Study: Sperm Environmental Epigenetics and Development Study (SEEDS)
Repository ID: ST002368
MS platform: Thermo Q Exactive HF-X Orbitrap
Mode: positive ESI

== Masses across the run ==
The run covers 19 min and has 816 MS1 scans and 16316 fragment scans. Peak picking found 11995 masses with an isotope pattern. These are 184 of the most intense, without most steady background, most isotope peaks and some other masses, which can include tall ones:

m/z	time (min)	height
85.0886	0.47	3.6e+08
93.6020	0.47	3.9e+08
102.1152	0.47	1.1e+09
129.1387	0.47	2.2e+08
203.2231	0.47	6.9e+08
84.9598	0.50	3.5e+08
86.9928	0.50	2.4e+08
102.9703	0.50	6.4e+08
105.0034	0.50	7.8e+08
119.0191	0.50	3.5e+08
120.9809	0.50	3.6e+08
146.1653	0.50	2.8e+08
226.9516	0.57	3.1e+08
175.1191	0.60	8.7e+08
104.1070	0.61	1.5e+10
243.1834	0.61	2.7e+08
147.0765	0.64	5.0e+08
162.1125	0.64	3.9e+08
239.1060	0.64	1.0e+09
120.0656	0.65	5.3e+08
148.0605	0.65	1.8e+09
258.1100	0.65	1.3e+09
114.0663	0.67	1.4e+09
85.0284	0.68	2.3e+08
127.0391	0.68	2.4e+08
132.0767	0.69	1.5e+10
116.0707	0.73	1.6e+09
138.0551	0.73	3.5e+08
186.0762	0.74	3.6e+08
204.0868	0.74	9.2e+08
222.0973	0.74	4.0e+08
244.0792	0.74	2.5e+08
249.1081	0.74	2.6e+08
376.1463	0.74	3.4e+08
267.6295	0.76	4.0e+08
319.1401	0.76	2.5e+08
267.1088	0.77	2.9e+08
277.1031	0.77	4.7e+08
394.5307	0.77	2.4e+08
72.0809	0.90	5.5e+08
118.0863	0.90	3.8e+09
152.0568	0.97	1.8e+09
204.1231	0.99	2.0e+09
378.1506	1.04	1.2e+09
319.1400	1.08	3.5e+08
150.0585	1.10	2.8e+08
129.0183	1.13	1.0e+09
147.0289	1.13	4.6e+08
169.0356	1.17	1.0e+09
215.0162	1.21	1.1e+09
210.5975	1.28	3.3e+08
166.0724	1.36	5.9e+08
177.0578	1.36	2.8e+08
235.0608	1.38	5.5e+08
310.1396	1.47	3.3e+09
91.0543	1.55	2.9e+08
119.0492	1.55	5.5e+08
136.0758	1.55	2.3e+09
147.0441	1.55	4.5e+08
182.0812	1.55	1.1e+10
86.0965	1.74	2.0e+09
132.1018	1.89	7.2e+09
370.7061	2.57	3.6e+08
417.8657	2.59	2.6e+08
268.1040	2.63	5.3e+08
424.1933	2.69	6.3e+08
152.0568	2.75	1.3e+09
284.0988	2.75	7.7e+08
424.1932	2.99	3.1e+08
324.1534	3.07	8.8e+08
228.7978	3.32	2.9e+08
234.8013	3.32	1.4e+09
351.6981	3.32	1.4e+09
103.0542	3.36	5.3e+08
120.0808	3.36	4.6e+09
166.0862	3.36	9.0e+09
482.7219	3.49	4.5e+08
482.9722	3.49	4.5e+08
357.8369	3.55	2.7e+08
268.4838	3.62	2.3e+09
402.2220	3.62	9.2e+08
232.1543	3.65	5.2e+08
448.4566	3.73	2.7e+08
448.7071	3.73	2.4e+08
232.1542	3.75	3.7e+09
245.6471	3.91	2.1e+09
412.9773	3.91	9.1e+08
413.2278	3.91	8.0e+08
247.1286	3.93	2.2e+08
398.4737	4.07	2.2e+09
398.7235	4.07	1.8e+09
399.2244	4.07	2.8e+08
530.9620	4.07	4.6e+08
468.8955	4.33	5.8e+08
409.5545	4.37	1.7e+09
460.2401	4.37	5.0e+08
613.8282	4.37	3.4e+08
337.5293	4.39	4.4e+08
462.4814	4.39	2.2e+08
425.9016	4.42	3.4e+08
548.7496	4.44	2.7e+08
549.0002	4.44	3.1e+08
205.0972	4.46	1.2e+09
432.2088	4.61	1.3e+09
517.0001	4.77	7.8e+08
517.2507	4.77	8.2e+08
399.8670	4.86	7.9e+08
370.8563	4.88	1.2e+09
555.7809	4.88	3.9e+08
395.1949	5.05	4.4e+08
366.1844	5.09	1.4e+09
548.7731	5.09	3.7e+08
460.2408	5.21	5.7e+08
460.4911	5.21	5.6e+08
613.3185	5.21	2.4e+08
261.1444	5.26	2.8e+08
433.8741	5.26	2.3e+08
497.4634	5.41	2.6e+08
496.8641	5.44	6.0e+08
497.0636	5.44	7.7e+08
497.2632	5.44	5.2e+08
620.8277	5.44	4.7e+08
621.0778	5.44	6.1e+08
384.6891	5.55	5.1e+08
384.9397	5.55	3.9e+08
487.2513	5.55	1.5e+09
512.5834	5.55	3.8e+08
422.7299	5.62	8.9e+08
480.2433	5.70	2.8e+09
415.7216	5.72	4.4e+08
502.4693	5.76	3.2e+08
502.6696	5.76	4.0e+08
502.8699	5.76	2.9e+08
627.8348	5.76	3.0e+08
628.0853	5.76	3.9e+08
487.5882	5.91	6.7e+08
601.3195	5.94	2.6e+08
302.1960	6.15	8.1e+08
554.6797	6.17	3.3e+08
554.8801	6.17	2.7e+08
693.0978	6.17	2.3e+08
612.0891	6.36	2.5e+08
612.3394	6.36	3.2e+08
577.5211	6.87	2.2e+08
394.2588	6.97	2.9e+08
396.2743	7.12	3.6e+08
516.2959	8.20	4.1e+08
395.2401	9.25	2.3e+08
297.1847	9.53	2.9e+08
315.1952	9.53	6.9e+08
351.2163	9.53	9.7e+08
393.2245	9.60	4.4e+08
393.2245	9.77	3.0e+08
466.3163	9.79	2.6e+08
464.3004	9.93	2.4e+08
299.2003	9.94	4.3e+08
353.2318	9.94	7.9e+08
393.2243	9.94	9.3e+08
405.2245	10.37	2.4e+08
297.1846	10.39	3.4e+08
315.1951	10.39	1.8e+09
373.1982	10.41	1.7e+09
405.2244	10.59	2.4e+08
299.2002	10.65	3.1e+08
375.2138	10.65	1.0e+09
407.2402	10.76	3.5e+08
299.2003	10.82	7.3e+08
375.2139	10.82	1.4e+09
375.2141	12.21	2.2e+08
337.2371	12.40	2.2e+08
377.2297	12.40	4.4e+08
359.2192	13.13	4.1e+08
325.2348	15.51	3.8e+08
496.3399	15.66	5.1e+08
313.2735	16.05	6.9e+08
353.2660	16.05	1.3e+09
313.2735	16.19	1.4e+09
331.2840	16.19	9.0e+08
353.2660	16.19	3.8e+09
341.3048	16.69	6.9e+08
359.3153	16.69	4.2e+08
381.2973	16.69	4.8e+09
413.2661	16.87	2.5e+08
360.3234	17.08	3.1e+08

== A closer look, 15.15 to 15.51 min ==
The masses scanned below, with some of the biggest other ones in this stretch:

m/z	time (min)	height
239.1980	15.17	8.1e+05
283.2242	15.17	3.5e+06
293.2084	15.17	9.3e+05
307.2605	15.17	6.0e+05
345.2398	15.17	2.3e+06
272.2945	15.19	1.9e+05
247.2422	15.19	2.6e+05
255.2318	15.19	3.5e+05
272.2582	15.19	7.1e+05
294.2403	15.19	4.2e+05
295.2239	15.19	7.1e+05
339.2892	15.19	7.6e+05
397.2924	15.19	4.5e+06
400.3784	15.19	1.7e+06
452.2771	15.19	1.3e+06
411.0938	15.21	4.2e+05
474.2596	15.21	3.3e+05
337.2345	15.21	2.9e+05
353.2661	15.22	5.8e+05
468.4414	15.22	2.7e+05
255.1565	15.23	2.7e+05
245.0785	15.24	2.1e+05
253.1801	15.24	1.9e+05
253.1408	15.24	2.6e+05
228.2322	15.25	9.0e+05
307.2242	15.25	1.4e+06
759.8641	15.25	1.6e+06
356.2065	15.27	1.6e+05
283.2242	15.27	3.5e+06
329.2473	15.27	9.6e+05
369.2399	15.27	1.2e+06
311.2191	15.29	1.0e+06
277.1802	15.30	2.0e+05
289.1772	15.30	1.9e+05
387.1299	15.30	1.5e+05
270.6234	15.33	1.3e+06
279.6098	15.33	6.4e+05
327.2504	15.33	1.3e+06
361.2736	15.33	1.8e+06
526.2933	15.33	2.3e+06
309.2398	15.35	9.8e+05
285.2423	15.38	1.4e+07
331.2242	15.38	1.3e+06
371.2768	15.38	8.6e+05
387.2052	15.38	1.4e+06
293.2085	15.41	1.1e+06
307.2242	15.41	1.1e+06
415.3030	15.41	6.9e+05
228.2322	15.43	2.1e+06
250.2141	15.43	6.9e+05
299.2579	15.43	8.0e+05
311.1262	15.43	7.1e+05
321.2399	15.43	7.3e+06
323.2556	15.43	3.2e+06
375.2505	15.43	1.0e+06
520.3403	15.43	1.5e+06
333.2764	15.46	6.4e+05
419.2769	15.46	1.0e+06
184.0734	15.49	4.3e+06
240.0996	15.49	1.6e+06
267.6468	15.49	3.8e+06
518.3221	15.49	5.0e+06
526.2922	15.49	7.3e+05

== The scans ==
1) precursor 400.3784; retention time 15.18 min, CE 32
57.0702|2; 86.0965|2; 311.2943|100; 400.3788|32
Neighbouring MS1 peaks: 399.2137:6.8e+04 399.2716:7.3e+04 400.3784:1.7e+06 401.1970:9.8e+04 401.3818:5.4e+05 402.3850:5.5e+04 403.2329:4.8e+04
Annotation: Likely formula C24H50NO3 ([M]+, ion C24H50NO3+). Confidence 0.83.
Chance of each structure for C24H50NO3 [M]+: 2-hydroxyethyl-dimethyl-(2-octadecanoyloxyethyl)azanium, CCCCCCCCCCCCCCCCCC(=O)OCC[N+](C)(C)CCO 0.49; something else 0.51
Annotated peaks: 311.2943 C20H39O2+ (C4H11NO lost); 400.3788 C24H50NO3+ precursor

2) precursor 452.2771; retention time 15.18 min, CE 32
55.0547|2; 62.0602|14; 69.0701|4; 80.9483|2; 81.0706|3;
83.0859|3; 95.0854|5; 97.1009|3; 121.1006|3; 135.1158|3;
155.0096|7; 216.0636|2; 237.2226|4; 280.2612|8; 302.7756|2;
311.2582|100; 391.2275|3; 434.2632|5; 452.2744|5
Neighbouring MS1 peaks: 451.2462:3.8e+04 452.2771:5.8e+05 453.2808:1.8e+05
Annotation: Fragments are those of a lysophosphatidylethanolamine. Mass fits LPE 16:1, C21H42NO7P, as [M+H]+.
Annotated peaks: 62.0602 C2H8NO+; 69.0701 C5H9+; 95.0854 C7H11+; 155.0096 C3H8O5P+; 311.2582 C19H35O3+ (C2H8NO4P lost); 452.2744 C21H43NO7P+ precursor

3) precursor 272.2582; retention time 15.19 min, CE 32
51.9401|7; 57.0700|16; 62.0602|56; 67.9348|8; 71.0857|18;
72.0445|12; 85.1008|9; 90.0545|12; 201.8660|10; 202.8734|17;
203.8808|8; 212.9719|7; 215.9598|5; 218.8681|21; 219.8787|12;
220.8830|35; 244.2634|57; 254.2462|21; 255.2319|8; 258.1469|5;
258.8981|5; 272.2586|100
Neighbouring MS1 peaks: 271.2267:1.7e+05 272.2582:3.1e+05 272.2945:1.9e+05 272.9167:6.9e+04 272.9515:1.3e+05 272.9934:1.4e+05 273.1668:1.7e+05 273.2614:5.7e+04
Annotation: Composition C16H34NO2+; not identified further. Confidence 0.95.
Annotated peaks: 57.0700 C4H9+; 62.0602 C2H8NO+; 71.0857 C5H11+; 72.0445 C3H6NO+; 85.1008 C6H13+ (C10H21NO2 lost); 90.0545 C3H8NO2+ (C13H26 lost); 244.2634 C15H34NO+ (CO lost); 255.2319 C16H31O2+ (NH3 lost); 272.2586 C16H34NO2+ precursor

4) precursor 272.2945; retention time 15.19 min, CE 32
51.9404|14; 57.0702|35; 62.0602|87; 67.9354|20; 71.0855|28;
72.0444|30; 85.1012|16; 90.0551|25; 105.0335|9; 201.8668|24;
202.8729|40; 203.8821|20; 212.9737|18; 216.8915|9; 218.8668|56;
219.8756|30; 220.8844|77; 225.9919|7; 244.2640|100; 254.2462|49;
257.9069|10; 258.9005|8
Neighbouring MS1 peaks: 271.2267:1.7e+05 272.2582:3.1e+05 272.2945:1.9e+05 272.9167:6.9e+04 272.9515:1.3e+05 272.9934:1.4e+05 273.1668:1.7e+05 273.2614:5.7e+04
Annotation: Ion formula probably C17H38NO+. The call may need more than this one scan. The spectrum may be mixed.

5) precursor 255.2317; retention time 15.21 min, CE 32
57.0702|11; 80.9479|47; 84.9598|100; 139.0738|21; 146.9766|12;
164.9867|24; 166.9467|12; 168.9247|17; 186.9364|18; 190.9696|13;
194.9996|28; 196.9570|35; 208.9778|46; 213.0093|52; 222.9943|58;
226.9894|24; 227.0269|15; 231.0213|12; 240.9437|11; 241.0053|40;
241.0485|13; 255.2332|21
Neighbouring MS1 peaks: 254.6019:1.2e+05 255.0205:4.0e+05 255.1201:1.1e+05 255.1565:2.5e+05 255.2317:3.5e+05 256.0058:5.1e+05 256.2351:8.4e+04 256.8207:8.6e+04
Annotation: Appears at about the same time as scan 3, and the two masses fit one molecule, C16H33NO2, as [M+H]+ there and [M+H-NH3]+ here. So this ion is probably C16H31O2+.

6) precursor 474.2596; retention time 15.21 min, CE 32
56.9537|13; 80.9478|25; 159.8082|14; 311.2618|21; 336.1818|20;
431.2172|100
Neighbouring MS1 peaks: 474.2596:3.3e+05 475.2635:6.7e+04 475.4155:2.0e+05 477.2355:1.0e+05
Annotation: A weak lead: LPE 16:1, C21H42NO7P, [M+Na]+. Confidence 0.63.
Annotated peaks: 431.2172 C19H37NaO7P+ (C2H5N lost)

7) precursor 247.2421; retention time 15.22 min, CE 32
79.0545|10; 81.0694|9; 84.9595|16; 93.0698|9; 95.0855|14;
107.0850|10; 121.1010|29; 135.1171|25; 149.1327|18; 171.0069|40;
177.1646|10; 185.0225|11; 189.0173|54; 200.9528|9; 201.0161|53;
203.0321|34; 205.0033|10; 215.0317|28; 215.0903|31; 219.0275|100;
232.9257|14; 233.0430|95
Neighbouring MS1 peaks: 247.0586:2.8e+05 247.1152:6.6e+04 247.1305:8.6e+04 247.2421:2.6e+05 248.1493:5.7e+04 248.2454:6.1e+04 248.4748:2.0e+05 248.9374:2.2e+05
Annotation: By mass alone: 149.1327 C11H17+, 135.1171 C10H15+, 121.1010 C9H13+, 95.0855 C7H11+, 93.0698 C7H9+, 81.0694 C6H9+, 79.0545 C6H7+. The spectrum may be mixed.

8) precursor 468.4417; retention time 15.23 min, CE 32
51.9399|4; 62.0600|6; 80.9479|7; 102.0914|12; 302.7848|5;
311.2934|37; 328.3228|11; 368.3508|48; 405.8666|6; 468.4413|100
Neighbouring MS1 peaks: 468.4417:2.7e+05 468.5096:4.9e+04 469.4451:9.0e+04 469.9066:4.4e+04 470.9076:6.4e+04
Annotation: Composition C29H58NO3+; not identified further. This scan alone may not settle the call.

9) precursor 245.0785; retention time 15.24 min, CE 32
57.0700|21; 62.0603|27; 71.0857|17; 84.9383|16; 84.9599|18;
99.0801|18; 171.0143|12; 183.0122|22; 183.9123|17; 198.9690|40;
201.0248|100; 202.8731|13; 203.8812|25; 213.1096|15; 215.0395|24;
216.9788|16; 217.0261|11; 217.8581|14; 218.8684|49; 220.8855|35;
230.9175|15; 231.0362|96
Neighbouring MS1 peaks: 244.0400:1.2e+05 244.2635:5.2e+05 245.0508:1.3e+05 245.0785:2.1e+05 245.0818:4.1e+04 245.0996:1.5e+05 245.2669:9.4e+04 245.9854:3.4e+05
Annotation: By mass alone: 99.0801 C6H11O+, 71.0857 C5H11+, 62.0603 C2H8NO+, 57.0700 C4H9+. The spectrum may be mixed.

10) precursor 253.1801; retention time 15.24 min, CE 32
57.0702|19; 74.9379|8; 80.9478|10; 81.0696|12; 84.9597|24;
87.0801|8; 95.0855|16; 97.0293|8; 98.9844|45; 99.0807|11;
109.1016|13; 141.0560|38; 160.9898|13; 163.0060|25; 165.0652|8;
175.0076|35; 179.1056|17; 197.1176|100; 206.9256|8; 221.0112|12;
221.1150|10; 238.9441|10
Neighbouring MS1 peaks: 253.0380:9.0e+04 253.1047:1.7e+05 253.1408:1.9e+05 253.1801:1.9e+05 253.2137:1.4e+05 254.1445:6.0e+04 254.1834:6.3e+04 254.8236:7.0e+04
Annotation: Ion formula probably C15H25O3+. The spectrum may be mixed.

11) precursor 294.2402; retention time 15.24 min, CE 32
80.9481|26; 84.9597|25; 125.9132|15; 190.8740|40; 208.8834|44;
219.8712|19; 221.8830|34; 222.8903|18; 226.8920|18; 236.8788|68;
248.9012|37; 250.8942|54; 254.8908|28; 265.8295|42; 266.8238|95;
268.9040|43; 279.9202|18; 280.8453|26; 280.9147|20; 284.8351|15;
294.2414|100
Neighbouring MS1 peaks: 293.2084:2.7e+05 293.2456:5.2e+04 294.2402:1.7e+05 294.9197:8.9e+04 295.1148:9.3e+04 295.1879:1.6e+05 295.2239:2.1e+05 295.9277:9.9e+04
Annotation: Elutes with scan 3, and the two masses fit one molecule, C16H33NO2, as [M+H]+ there and [M+Na]+ here. That would make the ion C16H33NNaO2+.

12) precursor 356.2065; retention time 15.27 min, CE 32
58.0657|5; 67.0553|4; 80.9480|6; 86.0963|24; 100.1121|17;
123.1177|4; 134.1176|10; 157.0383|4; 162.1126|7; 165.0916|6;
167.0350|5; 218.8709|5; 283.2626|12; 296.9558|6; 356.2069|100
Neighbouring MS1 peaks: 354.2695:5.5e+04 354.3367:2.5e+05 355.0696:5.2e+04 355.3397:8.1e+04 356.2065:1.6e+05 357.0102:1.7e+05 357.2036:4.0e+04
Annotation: By mass alone: 165.0916 C10H13O2+, 162.1126 C7H16NO3+, 134.1176 C6H16NO2+, 100.1121 C6H14N+, 86.0963 C5H12N+, 58.0657 C3H8N+. Commonly read as 86.0963 (leucine or isoleucine immonium), though other structures fit.

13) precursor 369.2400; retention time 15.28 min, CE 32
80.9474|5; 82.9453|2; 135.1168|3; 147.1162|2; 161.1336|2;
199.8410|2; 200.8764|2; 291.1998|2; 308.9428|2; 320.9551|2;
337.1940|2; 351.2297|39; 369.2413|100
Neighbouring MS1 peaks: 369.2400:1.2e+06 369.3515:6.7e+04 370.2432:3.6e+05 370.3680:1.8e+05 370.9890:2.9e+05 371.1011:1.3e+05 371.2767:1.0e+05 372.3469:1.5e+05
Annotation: Likely formula C22H34O3 ([M+Na]+, ion C22H34NaO3+). This scan alone may not settle the call. Confidence 0.88.
Chance of each structure for C22H34O3 [M+Na]+: 3Beta-Hydroxy-23,24-Bisnorchol-5-Enic Acid, CC(C(=O)O)C1CCC2C3CC=C4CC(O)CCC4(C)C3CCC12C 0.10; Androstanolone propionate, CCC(=O)OC1CCC2C3CCC4CC(=O)CCC4(C)C3CCC12C 0.06; COC(=O)CC1CCC2C3CC=C4CC(O)CCC4(C)C3CCC12C 0.04; something else 0.80
Annotated peaks: 135.1168 C10H15+; 147.1162 C11H15+; 161.1336 C12H17+; 351.2297 C22H32NaO2+ (H2O lost); 369.2413 C22H34NaO3+ precursor

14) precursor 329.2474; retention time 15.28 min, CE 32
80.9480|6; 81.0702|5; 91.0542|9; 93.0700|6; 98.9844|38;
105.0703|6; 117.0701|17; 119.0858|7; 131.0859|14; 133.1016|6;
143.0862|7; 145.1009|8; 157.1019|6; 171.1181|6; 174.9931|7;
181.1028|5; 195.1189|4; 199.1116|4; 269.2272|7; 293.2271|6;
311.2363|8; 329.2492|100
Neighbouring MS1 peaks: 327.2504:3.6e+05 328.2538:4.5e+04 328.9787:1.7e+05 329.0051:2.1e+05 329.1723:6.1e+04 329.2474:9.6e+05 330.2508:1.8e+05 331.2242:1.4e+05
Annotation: Composition C22H33O2+; not identified further. Confidence 1.00.
Annotated peaks: 81.0702 C6H9+; 91.0542 C7H7+; 93.0700 C7H9+; 105.0703 C8H9+; 117.0701 C9H9+; 119.0858 C9H11+; 131.0859 C10H11+ (C12H22O2 lost); 133.1016 C10H13+ (C12H20O2 lost); 143.0862 C11H11+ (C11H22O2 lost); 145.1009 C11H13+ (C11H20O2 lost); 157.1019 C12H13+ (C10H20O2 lost); 199.1116 C14H15O+ (C8H18O lost); 269.2272 C20H29+ (C2H4O2 lost); 293.2271 C22H29+ (2 H2O lost); 311.2363 C22H31O+ (H2O lost); 329.2492 C22H33O2+ precursor

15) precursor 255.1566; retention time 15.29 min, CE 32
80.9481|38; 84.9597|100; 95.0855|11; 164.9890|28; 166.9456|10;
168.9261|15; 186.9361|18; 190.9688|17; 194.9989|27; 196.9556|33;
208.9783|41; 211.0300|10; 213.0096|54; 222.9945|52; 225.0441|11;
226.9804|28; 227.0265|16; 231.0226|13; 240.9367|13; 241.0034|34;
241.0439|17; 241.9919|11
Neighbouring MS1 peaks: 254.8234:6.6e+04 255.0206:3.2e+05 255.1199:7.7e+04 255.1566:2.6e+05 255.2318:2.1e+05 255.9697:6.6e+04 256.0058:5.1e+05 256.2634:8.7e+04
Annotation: No annotation. The spectrum may be mixed.

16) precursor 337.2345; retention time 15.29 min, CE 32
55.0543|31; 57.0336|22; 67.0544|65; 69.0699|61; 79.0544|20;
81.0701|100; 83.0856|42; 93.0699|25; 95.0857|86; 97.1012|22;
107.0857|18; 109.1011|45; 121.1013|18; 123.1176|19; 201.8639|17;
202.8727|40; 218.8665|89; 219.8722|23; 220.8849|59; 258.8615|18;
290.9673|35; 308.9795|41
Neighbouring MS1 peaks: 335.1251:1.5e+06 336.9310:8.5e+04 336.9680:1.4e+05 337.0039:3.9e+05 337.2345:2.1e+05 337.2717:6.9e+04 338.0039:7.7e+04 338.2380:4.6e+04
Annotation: Ion formula probably C18H34NaO4+. This ion alone may not settle the call. Confidence 0.62. The spectrum may be mixed.
Annotated peaks: 55.0543 C4H7+; 57.0336 C3H5O+; 67.0544 C5H7+; 69.0699 C5H9+; 79.0544 C6H7+; 81.0701 C6H9+; 83.0856 C6H11+; 93.0699 C7H9+; 95.0857 C7H11+; 97.1012 C7H13+; 107.0857 C8H11+; 109.1011 C8H13+; 121.1013 C9H13+; 123.1176 C9H15+

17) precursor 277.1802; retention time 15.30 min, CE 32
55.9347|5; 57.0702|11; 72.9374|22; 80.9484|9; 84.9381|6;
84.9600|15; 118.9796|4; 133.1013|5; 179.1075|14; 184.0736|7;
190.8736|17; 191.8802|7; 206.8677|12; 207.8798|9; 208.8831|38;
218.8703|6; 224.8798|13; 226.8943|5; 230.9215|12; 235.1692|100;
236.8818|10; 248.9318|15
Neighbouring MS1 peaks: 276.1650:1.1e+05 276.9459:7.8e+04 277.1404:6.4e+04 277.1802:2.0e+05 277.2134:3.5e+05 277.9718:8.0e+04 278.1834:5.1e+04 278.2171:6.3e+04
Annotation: Ion formula probably C17H25O3+. This scan alone may not settle the call. The spectrum may be mixed.

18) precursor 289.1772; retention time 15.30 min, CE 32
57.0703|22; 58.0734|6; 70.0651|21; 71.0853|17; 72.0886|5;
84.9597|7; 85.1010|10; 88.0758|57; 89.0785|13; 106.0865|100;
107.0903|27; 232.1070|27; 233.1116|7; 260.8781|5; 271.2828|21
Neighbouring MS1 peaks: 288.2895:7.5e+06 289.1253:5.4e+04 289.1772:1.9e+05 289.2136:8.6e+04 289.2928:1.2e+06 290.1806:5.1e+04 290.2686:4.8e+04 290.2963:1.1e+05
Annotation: By mass alone: 106.0865 C4H12NO2+, 88.0758 C4H10NO+, 85.1010 C6H13+, 71.0853 C5H11+, 70.0651 C4H8N+, 57.0703 C4H9+. Commonly read as 70.0651 (proline immonium), though other structures fit. The spectrum may be mixed.

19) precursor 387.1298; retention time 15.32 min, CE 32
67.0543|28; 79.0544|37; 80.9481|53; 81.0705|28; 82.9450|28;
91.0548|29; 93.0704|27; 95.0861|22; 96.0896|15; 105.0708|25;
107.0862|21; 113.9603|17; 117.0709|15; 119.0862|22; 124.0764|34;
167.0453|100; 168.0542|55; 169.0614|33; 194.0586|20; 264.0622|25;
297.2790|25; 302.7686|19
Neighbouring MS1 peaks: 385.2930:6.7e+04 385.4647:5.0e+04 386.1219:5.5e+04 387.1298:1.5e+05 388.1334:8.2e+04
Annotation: By mass alone: 169.0614 C7H9N2O3+, 124.0764 C7H10NO+, 119.0862 C9H11+, 107.0862 C8H11+, 95.0861 C7H11+, 93.0704 C7H9+, 91.0548 C7H7+, 81.0705 C6H9+, 79.0544 C6H7+, 67.0543 C5H7+. Commonly read as 91.0548 (benzyl or tropylium), though other structures fit.

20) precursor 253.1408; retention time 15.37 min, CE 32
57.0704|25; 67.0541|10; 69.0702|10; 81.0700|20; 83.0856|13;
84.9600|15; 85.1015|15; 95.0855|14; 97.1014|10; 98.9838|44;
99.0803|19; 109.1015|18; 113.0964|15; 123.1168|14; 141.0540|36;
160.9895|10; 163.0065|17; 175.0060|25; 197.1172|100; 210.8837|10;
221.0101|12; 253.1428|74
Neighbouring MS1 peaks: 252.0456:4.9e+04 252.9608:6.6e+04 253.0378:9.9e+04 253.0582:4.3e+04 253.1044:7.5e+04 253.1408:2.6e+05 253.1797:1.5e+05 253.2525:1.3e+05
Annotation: By mass alone: 123.1168 C9H15+, 113.0964 C7H13O+, 109.1015 C8H13+, 99.0803 C6H11O+, 97.1014 C7H13+, 95.0855 C7H11+, 85.1015 C6H13+, 83.0856 C6H11+, 81.0700 C6H9+, 69.0702 C5H9+, 67.0541 C5H7+, 57.0704 C4H9+. The spectrum may be mixed.

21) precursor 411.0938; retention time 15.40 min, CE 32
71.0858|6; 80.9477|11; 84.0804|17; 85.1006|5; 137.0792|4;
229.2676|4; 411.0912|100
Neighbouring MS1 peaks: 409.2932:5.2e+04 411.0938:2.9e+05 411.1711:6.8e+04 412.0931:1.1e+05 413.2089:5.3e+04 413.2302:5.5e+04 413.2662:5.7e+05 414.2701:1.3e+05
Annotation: By mass alone: 84.0804 C5H10N+, 71.0858 C5H11+. Commonly read as 84.0804 (lysine or pipecolate immonium), though other structures fit.

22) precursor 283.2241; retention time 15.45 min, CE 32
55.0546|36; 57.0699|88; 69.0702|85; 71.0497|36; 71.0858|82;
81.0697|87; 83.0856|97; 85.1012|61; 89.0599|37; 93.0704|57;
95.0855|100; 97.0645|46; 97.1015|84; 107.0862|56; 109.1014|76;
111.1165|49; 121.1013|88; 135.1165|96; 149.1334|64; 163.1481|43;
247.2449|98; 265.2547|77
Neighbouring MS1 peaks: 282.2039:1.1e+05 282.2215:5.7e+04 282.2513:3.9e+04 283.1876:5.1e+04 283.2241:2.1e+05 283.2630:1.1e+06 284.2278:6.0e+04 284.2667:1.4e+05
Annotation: By mass alone: 89.0599 C4H9O2+, 85.1012 C6H13+, 83.0856 C6H11+, 81.0697 C6H9+, 71.0858 C5H11+, 71.0497 C4H7O+, 69.0702 C5H9+, 57.0699 C4H9+, 55.0546 C4H7+. Commonly read as 89.0599 (polyethylene glycol unit), though other structures fit. The spectrum may be mixed.

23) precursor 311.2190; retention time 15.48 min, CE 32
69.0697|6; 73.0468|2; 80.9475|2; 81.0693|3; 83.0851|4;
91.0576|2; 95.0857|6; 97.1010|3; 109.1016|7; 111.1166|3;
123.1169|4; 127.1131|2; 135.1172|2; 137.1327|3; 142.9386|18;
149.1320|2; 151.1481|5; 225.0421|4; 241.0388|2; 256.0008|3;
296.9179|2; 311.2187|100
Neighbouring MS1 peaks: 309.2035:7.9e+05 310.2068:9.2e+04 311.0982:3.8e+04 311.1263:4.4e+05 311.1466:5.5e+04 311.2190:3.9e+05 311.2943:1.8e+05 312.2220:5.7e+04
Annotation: Ion formula probably C16H32NaO4+. This ion alone may not settle the call. Confidence 0.77. The spectrum may be mixed.
Annotated peaks: 69.0697 C5H9+; 81.0693 C6H9+; 83.0851 C6H11+; 95.0857 C7H11+; 97.1010 C7H13+; 109.1016 C8H13+; 111.1166 C8H15+; 123.1169 C9H15+; 135.1172 C10H15+; 137.1327 C10H17+; 149.1320 C11H17+; 151.1481 C11H19+; 311.2187 C16H32NaO4+ precursor

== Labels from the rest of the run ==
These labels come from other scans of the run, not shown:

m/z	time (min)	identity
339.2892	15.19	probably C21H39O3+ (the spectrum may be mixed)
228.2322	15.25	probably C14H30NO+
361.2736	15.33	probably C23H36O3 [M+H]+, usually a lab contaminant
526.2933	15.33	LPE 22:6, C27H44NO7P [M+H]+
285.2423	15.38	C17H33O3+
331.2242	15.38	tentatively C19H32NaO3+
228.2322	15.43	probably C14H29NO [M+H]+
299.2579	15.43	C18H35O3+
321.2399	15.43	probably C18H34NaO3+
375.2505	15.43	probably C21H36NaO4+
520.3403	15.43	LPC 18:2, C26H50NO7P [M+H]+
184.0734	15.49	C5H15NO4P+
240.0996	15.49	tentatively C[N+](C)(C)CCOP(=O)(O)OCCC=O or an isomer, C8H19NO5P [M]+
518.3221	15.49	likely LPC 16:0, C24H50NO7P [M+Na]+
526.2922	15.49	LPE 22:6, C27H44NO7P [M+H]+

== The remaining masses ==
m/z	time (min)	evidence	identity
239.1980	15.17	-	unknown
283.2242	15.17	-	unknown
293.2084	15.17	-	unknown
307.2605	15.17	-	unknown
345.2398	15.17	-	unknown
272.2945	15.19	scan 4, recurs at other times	tentatively C17H38NO+ (the spectrum may be mixed) (perhaps background, or a peak's tail)
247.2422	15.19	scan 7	unknown
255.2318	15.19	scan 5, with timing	probably [M+H-NH3]+ of the molecule that gives 272.2582 (C16H33NO2)
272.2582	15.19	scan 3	C16H34NO2+, which with 294.2403 and 255.2318 fits [M+H]+ of C16H33NO2
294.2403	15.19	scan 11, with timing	probably [M+Na]+ of the molecule that gives 272.2582 (C16H33NO2)
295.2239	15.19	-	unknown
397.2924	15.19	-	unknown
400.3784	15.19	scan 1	probably C24H50NO3 [M]+
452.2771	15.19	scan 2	LPE 16:1, C21H42NO7P [M+H]+
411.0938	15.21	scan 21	unknown
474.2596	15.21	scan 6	tentatively LPE 16:1, C21H42NO7P [M+Na]+
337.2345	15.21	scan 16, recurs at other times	tentatively C18H34NaO4+ (the spectrum may be mixed) (perhaps background, or a peak's tail)
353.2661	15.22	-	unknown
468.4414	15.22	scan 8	probably C29H58NO3+
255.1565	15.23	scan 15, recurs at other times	unknown (perhaps background, or a peak's tail)
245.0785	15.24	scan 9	unknown
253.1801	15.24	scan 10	tentatively C15H25O3+ (the spectrum may be mixed)
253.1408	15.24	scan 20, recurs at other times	unknown (perhaps background, or a peak's tail)
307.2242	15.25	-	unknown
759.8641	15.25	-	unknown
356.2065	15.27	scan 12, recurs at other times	unknown (perhaps background, or a peak's tail)
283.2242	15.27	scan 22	unknown
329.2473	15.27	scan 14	C22H33O2+
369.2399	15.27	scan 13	probably C22H34O3 [M+Na]+
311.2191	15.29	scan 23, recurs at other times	tentatively C16H32NaO4+ (the spectrum may be mixed) (perhaps background, or a peak's tail)
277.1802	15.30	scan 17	tentatively C17H25O3+ (the spectrum may be mixed)
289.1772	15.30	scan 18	unknown
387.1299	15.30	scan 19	unknown
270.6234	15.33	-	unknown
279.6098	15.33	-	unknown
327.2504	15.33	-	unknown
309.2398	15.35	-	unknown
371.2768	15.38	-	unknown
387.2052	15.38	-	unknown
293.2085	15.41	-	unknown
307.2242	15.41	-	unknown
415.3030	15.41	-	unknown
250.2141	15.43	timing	probably [M+Na]+ of the molecule that gives 228.2322 (C14H29NO)
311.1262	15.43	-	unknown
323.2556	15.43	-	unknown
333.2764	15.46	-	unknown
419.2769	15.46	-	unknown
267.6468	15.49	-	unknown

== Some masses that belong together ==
- At 15.19 min, 3 masses probably come from one molecule, C16H33NO2: 272.2582 [M+H]+, 294.2403 [M+Na]+ and 255.2318 [M+H-NH3]+.
- At 15.43 min, 2 masses probably come from one molecule, C14H29NO: 228.2322 [M+H]+ and 250.2141 [M+Na]+.